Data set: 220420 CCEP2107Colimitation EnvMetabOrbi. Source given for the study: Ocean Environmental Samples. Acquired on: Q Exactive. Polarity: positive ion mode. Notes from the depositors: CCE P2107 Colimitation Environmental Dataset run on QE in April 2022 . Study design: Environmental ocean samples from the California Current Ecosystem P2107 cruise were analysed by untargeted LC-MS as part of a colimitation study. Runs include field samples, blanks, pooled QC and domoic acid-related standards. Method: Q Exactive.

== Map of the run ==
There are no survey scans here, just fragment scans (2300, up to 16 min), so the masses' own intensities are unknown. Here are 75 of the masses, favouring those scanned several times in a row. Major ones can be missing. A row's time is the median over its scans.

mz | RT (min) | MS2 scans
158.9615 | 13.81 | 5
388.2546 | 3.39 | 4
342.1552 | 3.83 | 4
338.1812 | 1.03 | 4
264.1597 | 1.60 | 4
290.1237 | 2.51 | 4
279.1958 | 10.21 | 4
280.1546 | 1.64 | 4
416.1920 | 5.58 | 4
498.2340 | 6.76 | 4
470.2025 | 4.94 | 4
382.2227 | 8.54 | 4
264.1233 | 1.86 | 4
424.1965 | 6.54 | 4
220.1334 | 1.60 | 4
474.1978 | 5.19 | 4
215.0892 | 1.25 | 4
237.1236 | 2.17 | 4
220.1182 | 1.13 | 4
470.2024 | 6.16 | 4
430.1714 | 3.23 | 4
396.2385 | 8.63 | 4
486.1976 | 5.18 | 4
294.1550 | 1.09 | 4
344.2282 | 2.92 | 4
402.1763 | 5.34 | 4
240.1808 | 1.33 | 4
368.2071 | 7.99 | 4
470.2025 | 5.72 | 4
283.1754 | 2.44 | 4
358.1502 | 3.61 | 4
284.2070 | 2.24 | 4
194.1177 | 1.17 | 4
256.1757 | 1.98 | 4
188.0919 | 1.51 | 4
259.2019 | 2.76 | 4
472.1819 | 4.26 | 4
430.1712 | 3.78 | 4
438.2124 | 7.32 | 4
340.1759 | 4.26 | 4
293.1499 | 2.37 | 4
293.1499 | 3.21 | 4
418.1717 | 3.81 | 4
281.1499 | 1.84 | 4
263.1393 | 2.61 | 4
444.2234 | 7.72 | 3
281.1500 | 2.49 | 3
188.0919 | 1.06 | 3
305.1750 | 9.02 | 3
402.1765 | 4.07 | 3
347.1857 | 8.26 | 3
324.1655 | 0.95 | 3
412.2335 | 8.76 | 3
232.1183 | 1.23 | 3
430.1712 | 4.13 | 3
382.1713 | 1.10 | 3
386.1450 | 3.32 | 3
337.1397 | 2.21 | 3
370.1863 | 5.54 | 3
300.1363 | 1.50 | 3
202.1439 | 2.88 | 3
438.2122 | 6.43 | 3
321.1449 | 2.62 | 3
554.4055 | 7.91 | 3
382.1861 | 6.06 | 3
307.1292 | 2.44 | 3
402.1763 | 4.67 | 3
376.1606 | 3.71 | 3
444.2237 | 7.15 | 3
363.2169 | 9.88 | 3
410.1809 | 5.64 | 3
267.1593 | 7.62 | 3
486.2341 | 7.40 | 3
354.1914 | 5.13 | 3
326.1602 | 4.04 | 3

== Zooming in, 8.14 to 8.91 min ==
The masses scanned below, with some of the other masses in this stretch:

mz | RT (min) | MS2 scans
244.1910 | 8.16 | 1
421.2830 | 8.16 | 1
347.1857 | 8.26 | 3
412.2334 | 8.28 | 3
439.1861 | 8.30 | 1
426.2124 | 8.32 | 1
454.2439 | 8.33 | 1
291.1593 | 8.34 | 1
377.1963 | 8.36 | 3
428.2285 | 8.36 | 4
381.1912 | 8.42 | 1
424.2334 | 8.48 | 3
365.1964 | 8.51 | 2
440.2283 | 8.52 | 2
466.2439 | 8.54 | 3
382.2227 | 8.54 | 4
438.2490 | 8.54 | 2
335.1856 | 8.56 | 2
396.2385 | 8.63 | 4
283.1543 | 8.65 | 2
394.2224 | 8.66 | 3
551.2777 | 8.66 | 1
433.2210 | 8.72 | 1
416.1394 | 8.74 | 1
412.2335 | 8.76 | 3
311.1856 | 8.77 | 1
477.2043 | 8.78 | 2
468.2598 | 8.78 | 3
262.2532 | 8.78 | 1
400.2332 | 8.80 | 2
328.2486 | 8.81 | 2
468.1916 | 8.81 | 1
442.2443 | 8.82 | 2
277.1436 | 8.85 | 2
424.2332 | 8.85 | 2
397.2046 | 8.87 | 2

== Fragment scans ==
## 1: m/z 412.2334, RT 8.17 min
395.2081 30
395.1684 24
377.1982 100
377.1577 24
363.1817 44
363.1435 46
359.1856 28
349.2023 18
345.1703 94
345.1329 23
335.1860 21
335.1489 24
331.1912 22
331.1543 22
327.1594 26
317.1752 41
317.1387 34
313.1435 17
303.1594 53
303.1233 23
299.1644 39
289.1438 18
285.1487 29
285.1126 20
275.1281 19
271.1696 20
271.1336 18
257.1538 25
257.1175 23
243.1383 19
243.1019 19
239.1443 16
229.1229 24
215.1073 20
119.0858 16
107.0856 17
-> C21H34NO7+; most likely C21H30O7 as [M+NH4]+. No structure assigned. Confidence 0.98.
Fragment ions: 107.0856 C8H11+; 119.0858 C9H11+; 215.1073 C14H15O2+; 271.1696 C18H23O2+; 285.1487 C18H21O3+; 299.1644 C19H23O3+; 303.1594 C18H23O4+; 313.1435 C19H21O4+; 317.1387 C18H21O5+; 317.1752 C19H25O4+; 327.1594 C20H23O4+; 331.1543 C19H23O5+; 331.1912 C20H27O4+; 335.1489 C18H23O6+; 335.1860 C19H27O5+ loss of C2H7NO2; 345.1703 C20H25O5+; 349.2023 C20H29O5+ loss of CH5NO2; 359.1856 C21H27O5+ loss of 2 H2O + NH3; 363.1817 C20H27O6+; 395.2081 C21H31O7+ loss of NH3

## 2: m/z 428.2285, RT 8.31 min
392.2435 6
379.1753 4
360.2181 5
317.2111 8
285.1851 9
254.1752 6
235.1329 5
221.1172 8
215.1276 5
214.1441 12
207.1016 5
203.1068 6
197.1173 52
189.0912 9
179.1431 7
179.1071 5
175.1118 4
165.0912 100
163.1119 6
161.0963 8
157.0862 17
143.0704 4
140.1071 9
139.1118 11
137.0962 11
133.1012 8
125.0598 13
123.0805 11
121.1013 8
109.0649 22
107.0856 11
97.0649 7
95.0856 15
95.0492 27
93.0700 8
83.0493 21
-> C21H34NO8+; most likely C21H30O8 as [M+NH4]+. No structure assigned. A better scan would help confirm this. Confidence 0.88.
Fragment ions: 83.0493 C5H7O+; 93.0700 C7H9+; 95.0492 C6H7O+; 95.0856 C7H11+; 97.0649 C6H9O+; 107.0856 C8H11+; 109.0649 C7H9O+; 121.1013 C9H13+; 123.0805 C8H11O+; 125.0598 C7H9O2+; 133.1012 C10H13+; 137.0962 C9H13O+; 139.1118 C9H15O+; 143.0704 C7H11O3+; 157.0862 C8H13O3+; 161.0963 C11H13O+; 163.1119 C11H15O+; 165.0912 C10H13O2+; 175.1118 C12H15O+; 179.1071 C11H15O2+; 179.1431 C12H19O+; 189.0912 C12H13O2+; 197.1173 C11H17O3+; 203.1068 C13H15O2+; 207.1016 C12H15O3+; 214.1441 C11H20NO3+; 215.1276 C11H19O4+; 221.1172 C13H17O3+; 235.1329 C14H19O3+ loss of C7H15NO5; 254.1752 C14H24NO3+ loss of C7H10O5; 285.1851 C19H25O2+; 317.2111 C20H29O3+ loss of CH5NO5; 379.1753 C20H27O7+

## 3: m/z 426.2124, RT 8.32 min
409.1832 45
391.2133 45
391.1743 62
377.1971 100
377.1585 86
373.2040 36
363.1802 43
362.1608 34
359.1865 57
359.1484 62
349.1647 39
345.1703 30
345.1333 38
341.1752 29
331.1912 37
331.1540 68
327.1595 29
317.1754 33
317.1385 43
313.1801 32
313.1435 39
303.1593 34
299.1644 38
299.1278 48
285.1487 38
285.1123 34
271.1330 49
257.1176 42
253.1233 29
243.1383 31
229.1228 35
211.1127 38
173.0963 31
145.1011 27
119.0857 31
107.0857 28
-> The ion is C21H32NO8+. Confidence 1.00.
Fragment ions: 107.0857 C8H11+; 119.0857 C9H11+; 145.1011 C11H13+; 173.0963 C12H13O+; 211.1127 C15H15O+; 229.1228 C15H17O2+ loss of C6H15NO6; 243.1383 C16H19O2+ loss of C5H13NO6; 285.1487 C18H21O3+; 299.1278 C18H19O4+; 299.1644 C19H23O3+; 303.1593 C18H23O4+ loss of C3H9NO4; 313.1435 C19H21O4+; 313.1801 C20H25O3+; 317.1385 C18H21O5+; 317.1754 C19H25O4+ loss of C2H7NO4; 327.1595 C20H23O4+; 331.1540 C19H23O5+; 331.1912 C20H27O4+ loss of CH5NO4; 345.1333 C19H21O6+; 345.1703 C20H25O5+; 349.1647 C19H25O6+ loss of C2H7NO2; 359.1484 C20H23O6+; 362.1608 C19H24NO6+; 363.1802 C20H27O6+ loss of CH5NO2; 391.1743 C21H27O7+ loss of H2O + NH3

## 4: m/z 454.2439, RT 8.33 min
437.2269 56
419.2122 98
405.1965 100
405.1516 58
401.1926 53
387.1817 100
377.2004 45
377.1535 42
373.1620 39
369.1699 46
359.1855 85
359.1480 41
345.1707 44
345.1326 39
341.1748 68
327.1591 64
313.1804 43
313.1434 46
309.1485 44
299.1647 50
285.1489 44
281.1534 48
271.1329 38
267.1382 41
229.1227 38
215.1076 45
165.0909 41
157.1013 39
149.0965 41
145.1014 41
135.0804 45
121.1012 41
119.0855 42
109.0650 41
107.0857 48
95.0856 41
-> C23H36NO8+; most likely C23H32O8 as [M+NH4]+. No structure assigned. Confidence 0.93.
Fragment ions: 95.0856 C7H11+; 107.0857 C8H11+; 109.0650 C7H9O+; 119.0855 C9H11+; 121.1012 C9H13+; 135.0804 C9H11O+; 145.1014 C11H13+; 149.0965 C10H13O+; 157.1013 C12H13+; 165.0909 C10H13O2+; 215.1076 C14H15O2+; 229.1227 C15H17O2+; 309.1485 C20H21O3+; 313.1804 C20H25O3+; 327.1591 C20H23O4+; 341.1748 C21H25O4+; 345.1707 C20H25O5+; 359.1855 C21H27O5+; 369.1699 C22H25O5+; 387.1817 C22H27O6+

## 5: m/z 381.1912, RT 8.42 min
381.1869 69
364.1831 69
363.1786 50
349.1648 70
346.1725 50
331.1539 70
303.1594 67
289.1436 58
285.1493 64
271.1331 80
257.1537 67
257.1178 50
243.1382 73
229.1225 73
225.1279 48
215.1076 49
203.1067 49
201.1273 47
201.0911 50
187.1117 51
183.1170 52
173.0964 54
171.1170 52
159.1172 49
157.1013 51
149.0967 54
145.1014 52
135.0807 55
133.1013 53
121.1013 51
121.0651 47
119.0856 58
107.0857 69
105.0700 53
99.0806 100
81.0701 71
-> C20H29O7+; most likely C20H28O7 as [M+H]+. No structure assigned. Confidence 0.93.
Fragment ions: 81.0701 C6H9+; 99.0806 C6H11O+; 105.0700 C8H9+; 107.0857 C8H11+; 119.0856 C9H11+; 121.0651 C8H9O+; 121.1013 C9H13+; 133.1013 C10H13+; 135.0807 C9H11O+; 145.1014 C11H13+; 149.0967 C10H13O+; 157.1013 C12H13+; 159.1172 C12H15+; 171.1170 C13H15+; 173.0964 C12H13O+; 183.1170 C14H15+ loss of C6H14O7; 187.1117 C13H15O+ loss of C7H14O6; 201.0911 C13H13O2+ loss of C7H16O5; 201.1273 C14H17O+ loss of C6H12O6; 203.1067 C13H15O2+ loss of C7H14O5; 215.1076 C14H15O2+ loss of C6H14O5; 229.1225 C15H17O2+ loss of C5H12O5; 243.1382 C16H19O2+ loss of C4H10O5; 257.1537 C17H21O2+ loss of C3H8O5; 271.1331 C17H19O3+; 285.1493 C18H21O3+; 289.1436 C17H21O4+ loss of C3H8O3; 303.1594 C18H23O4+ loss of C2H6O3; 331.1539 C19H23O5+; 349.1648 C19H25O6+ loss of CH4O; 381.1869 precursor

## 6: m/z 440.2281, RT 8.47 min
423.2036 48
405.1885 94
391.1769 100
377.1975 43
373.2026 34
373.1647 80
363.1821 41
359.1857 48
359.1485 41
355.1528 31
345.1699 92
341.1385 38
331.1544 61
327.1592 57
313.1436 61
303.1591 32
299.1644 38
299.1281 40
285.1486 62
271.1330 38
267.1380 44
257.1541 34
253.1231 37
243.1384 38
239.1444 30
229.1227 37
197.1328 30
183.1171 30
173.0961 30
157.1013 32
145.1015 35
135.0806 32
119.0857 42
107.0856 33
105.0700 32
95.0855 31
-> C22H34NO8+; most likely C22H30O8 as [M+NH4]+. No structure assigned. Confidence 0.95.
Fragment ions: 95.0855 C7H11+; 105.0700 C8H9+; 107.0856 C8H11+; 119.0857 C9H11+; 135.0806 C9H11O+; 145.1015 C11H13+; 157.1013 C12H13+; 173.0961 C12H13O+; 183.1171 C14H15+; 197.1328 C15H17+; 229.1227 C15H17O2+; 243.1384 C16H19O2+ loss of C6H15NO6; 257.1541 C17H21O2+ loss of C5H13NO6; 299.1644 C19H23O3+; 303.1591 C18H23O4+ loss of C4H11NO4; 313.1436 C19H21O4+; 327.1592 C20H23O4+; 331.1544 C19H23O5+; 341.1385 C20H21O5+; 345.1699 C20H25O5+; 359.1485 C20H23O6+; 359.1857 C21H27O5+; 373.1647 C21H25O6+; 377.1975 C21H29O6+ loss of CH5NO2

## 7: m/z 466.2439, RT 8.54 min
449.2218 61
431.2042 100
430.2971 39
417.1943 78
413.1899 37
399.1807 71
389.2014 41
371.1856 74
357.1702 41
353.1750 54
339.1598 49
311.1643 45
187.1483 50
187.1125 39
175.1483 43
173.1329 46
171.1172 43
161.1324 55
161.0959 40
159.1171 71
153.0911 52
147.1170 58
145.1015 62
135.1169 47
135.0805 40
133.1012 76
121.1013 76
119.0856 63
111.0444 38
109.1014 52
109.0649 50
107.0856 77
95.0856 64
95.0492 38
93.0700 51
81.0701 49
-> C24H36NO8+; most likely C24H32O8 as [M+NH4]+. No structure assigned. Confidence 0.95.
Fragment ions: 81.0701 C6H9+; 93.0700 C7H9+; 95.0492 C6H7O+; 95.0856 C7H11+; 107.0856 C8H11+; 109.0649 C7H9O+; 109.1014 C8H13+; 111.0444 C6H7O2+; 119.0856 C9H11+; 121.1013 C9H13+; 133.1012 C10H13+; 135.0805 C9H11O+; 135.1169 C10H15+; 145.1015 C11H13+; 147.1170 C11H15+; 153.0911 C9H13O2+; 159.1171 C12H15+; 161.0959 C11H13O+; 161.1324 C12H17+; 171.1172 C13H15+; 173.1329 C13H17+; 175.1483 C13H19+; 187.1125 C13H15O+; 187.1483 C14H19+; 339.1598 C21H23O4+; 353.1750 C22H25O4+; 357.1702 C21H25O5+; 371.1856 C22H27O5+; 399.1807 C23H27O6+

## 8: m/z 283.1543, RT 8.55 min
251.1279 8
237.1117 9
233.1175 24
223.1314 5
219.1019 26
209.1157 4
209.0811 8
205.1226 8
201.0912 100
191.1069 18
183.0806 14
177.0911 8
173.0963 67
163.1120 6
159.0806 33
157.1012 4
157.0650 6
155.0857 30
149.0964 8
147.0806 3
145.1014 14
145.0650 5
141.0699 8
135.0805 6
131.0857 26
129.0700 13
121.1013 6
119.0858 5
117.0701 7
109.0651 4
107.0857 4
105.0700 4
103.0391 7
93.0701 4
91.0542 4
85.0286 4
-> C15H23O5+; most likely C15H22O5 as [M+H]+. No structure assigned. Confidence 0.89.
Fragment ions: 91.0542 C7H7+ loss of C8H16O5; 103.0391 C4H7O3+ loss of C11H16O2; 107.0857 C8H11+ loss of C7H12O5; 117.0701 C9H9+ loss of C6H14O5; 119.0858 C9H11+ loss of C6H12O5; 121.1013 C9H13+ loss of C6H10O5; 129.0700 C10H9+; 131.0857 C10H11+ loss of C5H12O5; 135.0805 C9H11O+ loss of C6H12O4; 141.0699 C11H9+; 145.0650 C10H9O+; 145.1014 C11H13+ loss of C4H10O5; 149.0964 C10H13O+ loss of C5H10O4; 155.0857 C12H11+; 157.1012 C12H13+; 163.1120 C11H15O+ loss of C4H8O4; 173.0963 C12H13O+; 177.0911 C11H13O2+ loss of C4H10O3; 183.0806 C13H11O+; 191.1069 C12H15O2+ loss of C3H8O3; 201.0912 C13H13O2+; 205.1226 C13H17O2+ loss of C2H6O3; 209.0811 C11H13O4+ loss of C4H10O; 219.1019 C13H15O3+; 233.1175 C14H17O3+; 237.1117 C13H17O4+ loss of C2H6O; 251.1279 C14H19O4+ loss of CH4O

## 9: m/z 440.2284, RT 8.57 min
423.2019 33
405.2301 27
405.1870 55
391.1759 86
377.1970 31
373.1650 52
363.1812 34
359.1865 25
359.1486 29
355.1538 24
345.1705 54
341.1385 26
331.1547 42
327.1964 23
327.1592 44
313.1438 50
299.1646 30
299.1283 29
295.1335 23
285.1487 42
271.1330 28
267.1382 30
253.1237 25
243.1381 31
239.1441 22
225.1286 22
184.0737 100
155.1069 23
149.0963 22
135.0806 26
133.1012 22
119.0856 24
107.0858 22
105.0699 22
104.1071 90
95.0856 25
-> Formula candidates: C22H34NO8+, score 0.72. Under C22H34NO8+: fragments: 423.2019 C22H31O8+, 391.1759 C21H27O7+, 377.1970 C21H29O6+, 373.1650 C21H25O6+, 363.1812 C20H27O6+, 359.1865 C21H27O5+, 359.1486 C20H23O6+, 355.1538 C21H23O5+, 345.1705 C20H25O5+, 341.1385 C20H21O5+, 331.1547 C19H23O5+, 327.1964 C21H27O3+, 327.1592 C20H23O4+, 313.1438 C19H21O4+, 299.1646 C19H23O3+, 295.1335 C19H19O3+, 243.1381 C16H19O2+, 239.1441 C17H19O+, 225.1286 C16H17O+, 155.1069 C9H15O2+, 149.0963 C10H13O+, 135.0806 C9H11O+, 133.1012 C10H13+, 119.0856 C9H11+, 107.0858 C8H11+, 105.0699 C8H9+, 95.0856 C7H11+. Mass differences fit NH3 to 423.2019.

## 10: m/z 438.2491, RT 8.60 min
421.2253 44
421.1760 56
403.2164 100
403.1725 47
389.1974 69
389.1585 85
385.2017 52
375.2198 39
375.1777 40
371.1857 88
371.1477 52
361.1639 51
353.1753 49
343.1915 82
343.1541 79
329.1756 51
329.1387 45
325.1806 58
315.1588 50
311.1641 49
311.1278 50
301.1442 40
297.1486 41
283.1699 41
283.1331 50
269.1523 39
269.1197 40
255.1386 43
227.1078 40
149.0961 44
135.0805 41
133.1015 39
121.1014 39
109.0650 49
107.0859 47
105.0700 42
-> C23H36NO7+; most likely C23H32O7 as [M+NH4]+. No structure assigned. Confidence 0.96.
Fragment ions: 105.0700 C8H9+; 107.0859 C8H11+; 109.0650 C7H9O+; 121.1014 C9H13+; 133.1015 C10H13+; 135.0805 C9H11O+; 149.0961 C10H13O+; 227.1078 C15H15O2+; 311.1641 C20H23O3+; 325.1806 C21H25O3+; 329.1756 C20H25O4+; 343.1541 C20H23O5+; 343.1915 C21H27O4+; 353.1753 C22H25O4+; 361.1639 C20H25O6+; 371.1857 C22H27O5+; 385.2017 C23H29O5+ loss of 2 H2O + NH3; 389.1974 C22H29O6+

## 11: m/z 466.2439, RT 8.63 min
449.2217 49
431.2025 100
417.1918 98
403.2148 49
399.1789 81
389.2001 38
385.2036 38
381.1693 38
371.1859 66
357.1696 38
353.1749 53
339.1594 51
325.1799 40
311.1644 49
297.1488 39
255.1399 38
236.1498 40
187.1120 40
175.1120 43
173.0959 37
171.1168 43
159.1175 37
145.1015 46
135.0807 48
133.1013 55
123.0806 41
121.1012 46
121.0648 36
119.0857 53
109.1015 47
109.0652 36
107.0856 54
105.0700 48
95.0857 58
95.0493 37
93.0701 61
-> The ion is C24H36NO8+. Confidence 1.00.
Fragment ions: 93.0701 C7H9+; 95.0493 C6H7O+; 95.0857 C7H11+; 105.0700 C8H9+; 107.0856 C8H11+; 109.0652 C7H9O+; 109.1015 C8H13+; 119.0857 C9H11+; 121.0648 C8H9O+; 121.1012 C9H13+; 123.0806 C8H11O+; 133.1013 C10H13+; 135.0807 C9H11O+; 145.1015 C11H13+; 159.1175 C12H15+; 171.1168 C13H15+; 173.0959 C12H13O+; 175.1120 C12H15O+; 187.1120 C13H15O+; 236.1498 C10H22NO5+; 325.1799 C21H25O3+; 339.1594 C21H23O4+; 353.1749 C22H25O4+; 357.1696 C21H25O5+; 371.1859 C22H27O5+; 381.1693 C23H25O5+; 417.1918 C23H29O7+

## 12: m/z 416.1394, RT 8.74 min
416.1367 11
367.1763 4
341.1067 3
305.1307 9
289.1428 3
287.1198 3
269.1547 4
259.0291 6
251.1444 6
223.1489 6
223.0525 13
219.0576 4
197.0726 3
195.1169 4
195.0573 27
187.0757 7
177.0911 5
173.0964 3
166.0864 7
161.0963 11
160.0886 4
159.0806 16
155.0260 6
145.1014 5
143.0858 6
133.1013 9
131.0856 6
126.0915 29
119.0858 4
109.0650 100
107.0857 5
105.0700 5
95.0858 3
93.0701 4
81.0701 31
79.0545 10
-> Ion formula probably C20H28Cl2NO4+. Confidence 0.62.
Fragment ions: 79.0545 C6H7+; 81.0701 C6H9+; 105.0700 C8H9+; 107.0857 C8H11+; 109.0650 C7H9O+; 126.0915 C7H12NO+; 131.0856 C10H11+; 133.1013 C10H13+; 143.0858 C11H11+; 145.1014 C11H13+; 155.0260 C8H8ClO+; 159.0806 C11H11O+; 160.0886 C8H15ClN+; 161.0963 C11H13O+; 166.0864 C9H12NO2+; 177.0911 C11H13O2+; 187.0757 C12H11O2+; 195.0573 C11H12ClO+; 223.0525 C12H12ClO2+ loss of C8H16ClNO2; 223.1489 C17H19+; 259.0291 C12H13Cl2O2+ loss of C8H15NO2; 269.1547 C18H21O2+; 305.1307 C18H22ClO2+ loss of C2H6ClNO2; 416.1367 precursor

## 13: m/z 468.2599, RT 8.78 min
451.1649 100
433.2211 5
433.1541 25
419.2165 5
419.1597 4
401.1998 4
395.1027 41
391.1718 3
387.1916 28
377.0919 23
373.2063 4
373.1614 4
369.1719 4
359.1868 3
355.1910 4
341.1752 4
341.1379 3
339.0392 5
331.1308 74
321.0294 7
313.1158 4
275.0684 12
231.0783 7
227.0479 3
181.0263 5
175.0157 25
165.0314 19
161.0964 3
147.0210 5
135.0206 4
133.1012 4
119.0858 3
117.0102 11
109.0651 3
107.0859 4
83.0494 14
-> C24H38NO8+; most likely C24H34O8 as [M+NH4]+. No structure assigned. Some main peaks are unassigned, so the spectrum may be mixed.

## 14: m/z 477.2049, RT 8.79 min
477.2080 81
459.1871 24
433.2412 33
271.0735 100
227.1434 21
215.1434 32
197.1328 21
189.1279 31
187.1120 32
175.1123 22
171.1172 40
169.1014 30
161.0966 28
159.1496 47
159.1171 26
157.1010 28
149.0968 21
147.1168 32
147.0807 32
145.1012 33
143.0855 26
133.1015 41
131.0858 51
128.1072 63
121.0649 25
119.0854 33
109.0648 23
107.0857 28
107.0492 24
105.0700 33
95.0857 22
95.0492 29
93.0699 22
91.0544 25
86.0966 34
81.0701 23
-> Formula candidates: C27H30ClN4O2+, score 0.08. By mass alone: 171.1172 C13H15+, 169.1014 C13H13+, 159.1496 C8H19N2O+, 159.1171 C12H15+, 157.1010 C12H13+, 149.0968 C10H13O+, 147.1168 C11H15+, 145.1012 C11H13+, 143.0855 C11H11+, 133.1015 C10H13+, 131.0858 C10H11+, 128.1072 C7H14NO+, 121.0649 C8H9O+, 119.0854 C9H11+, 109.0648 C7H9O+, 107.0857 C8H11+, 107.0492 C7H7O+, 105.0700 C8H9+, 95.0857 C7H11+, 95.0492 C6H7O+, 93.0699 C7H9+, 91.0544 C7H7+, 86.0966 C5H12N+, 81.0701 C6H9+.

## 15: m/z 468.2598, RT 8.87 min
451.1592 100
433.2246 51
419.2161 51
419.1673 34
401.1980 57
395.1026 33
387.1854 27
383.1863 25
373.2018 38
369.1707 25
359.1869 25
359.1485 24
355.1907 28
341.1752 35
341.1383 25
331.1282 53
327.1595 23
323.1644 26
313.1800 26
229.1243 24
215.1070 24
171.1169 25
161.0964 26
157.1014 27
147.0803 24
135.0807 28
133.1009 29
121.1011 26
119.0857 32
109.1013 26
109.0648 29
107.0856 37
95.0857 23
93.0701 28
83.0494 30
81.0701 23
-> C24H38NO8+; most likely C24H34O8 as [M+NH4]+. No structure assigned. Confidence 0.97.
Fragment ions: 81.0701 C6H9+; 83.0494 C5H7O+; 93.0701 C7H9+; 95.0857 C7H11+; 107.0856 C8H11+; 109.0648 C7H9O+; 109.1013 C8H13+; 119.0857 C9H11+; 121.1011 C9H13+; 133.1009 C10H13+; 135.0807 C9H11O+; 147.0803 C10H11O+; 157.1014 C12H13+; 161.0964 C11H13O+; 171.1169 C13H15+; 215.1070 C14H15O2+; 323.1644 C21H23O3+; 341.1752 C21H25O4+; 355.1907 C22H27O4+; 359.1869 C21H27O5+; 369.1707 C22H25O5+; 373.2018 C22H29O5+; 383.1863 C23H27O5+

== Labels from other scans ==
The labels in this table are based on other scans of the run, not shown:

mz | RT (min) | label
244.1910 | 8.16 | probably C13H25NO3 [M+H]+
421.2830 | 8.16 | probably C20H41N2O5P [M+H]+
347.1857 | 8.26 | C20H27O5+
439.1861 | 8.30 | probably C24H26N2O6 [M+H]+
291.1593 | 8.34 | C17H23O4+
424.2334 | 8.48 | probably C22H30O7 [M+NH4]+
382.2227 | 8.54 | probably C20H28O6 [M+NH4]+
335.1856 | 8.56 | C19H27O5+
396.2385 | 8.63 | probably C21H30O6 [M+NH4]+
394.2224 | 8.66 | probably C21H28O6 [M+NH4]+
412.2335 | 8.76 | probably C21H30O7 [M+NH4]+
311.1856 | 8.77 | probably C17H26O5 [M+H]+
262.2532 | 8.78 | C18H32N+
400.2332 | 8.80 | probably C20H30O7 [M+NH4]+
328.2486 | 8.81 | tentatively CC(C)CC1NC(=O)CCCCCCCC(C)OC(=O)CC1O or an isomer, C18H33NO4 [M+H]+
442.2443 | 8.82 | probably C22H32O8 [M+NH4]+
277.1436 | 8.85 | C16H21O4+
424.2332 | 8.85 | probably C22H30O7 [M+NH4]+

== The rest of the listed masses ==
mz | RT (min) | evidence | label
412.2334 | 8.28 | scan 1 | probably C21H30O7 [M+NH4]+
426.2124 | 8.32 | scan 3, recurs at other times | C21H32NO8+ (perhaps background, or a peak's tail)
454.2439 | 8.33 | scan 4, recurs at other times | probably C23H32O8 [M+NH4]+ (perhaps background, or a peak's tail)
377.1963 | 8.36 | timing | probably [M+H-H2O]+ of the molecule that gives 412.2334 (C21H30O7)
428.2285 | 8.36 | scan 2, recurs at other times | probably C21H30O8 [M+NH4]+ (perhaps background, or a peak's tail)
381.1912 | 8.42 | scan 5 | probably C20H28O7 [M+H]+
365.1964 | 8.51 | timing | probably [M+H]+ of the molecule that gives 382.2227 (C20H28O6)
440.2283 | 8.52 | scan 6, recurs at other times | probably C22H30O8 [M+NH4]+ (perhaps background, or a peak's tail)
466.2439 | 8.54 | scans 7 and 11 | probably C24H32O8 [M+NH4]+
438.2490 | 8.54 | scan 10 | probably C23H32O7 [M+NH4]+
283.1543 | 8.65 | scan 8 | probably C15H22O5 [M+H]+
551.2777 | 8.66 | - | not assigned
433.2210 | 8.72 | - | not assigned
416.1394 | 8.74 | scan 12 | tentatively C20H28Cl2NO4+
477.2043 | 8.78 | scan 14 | not assigned
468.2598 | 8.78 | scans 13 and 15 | probably C24H34O8 [M+NH4]+ (the spectrum may be mixed)
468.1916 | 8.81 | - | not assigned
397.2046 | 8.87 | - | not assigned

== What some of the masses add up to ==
- At 8.28 min, 2 masses probably come from one molecule, C21H30O7: 412.2334 [M+NH4]+ and 377.1963 [M+H-H2O]+.
- At 8.54 min, 2 masses probably come from one molecule, C20H28O6: 382.2227 [M+NH4]+ and 365.1964 [M+H]+.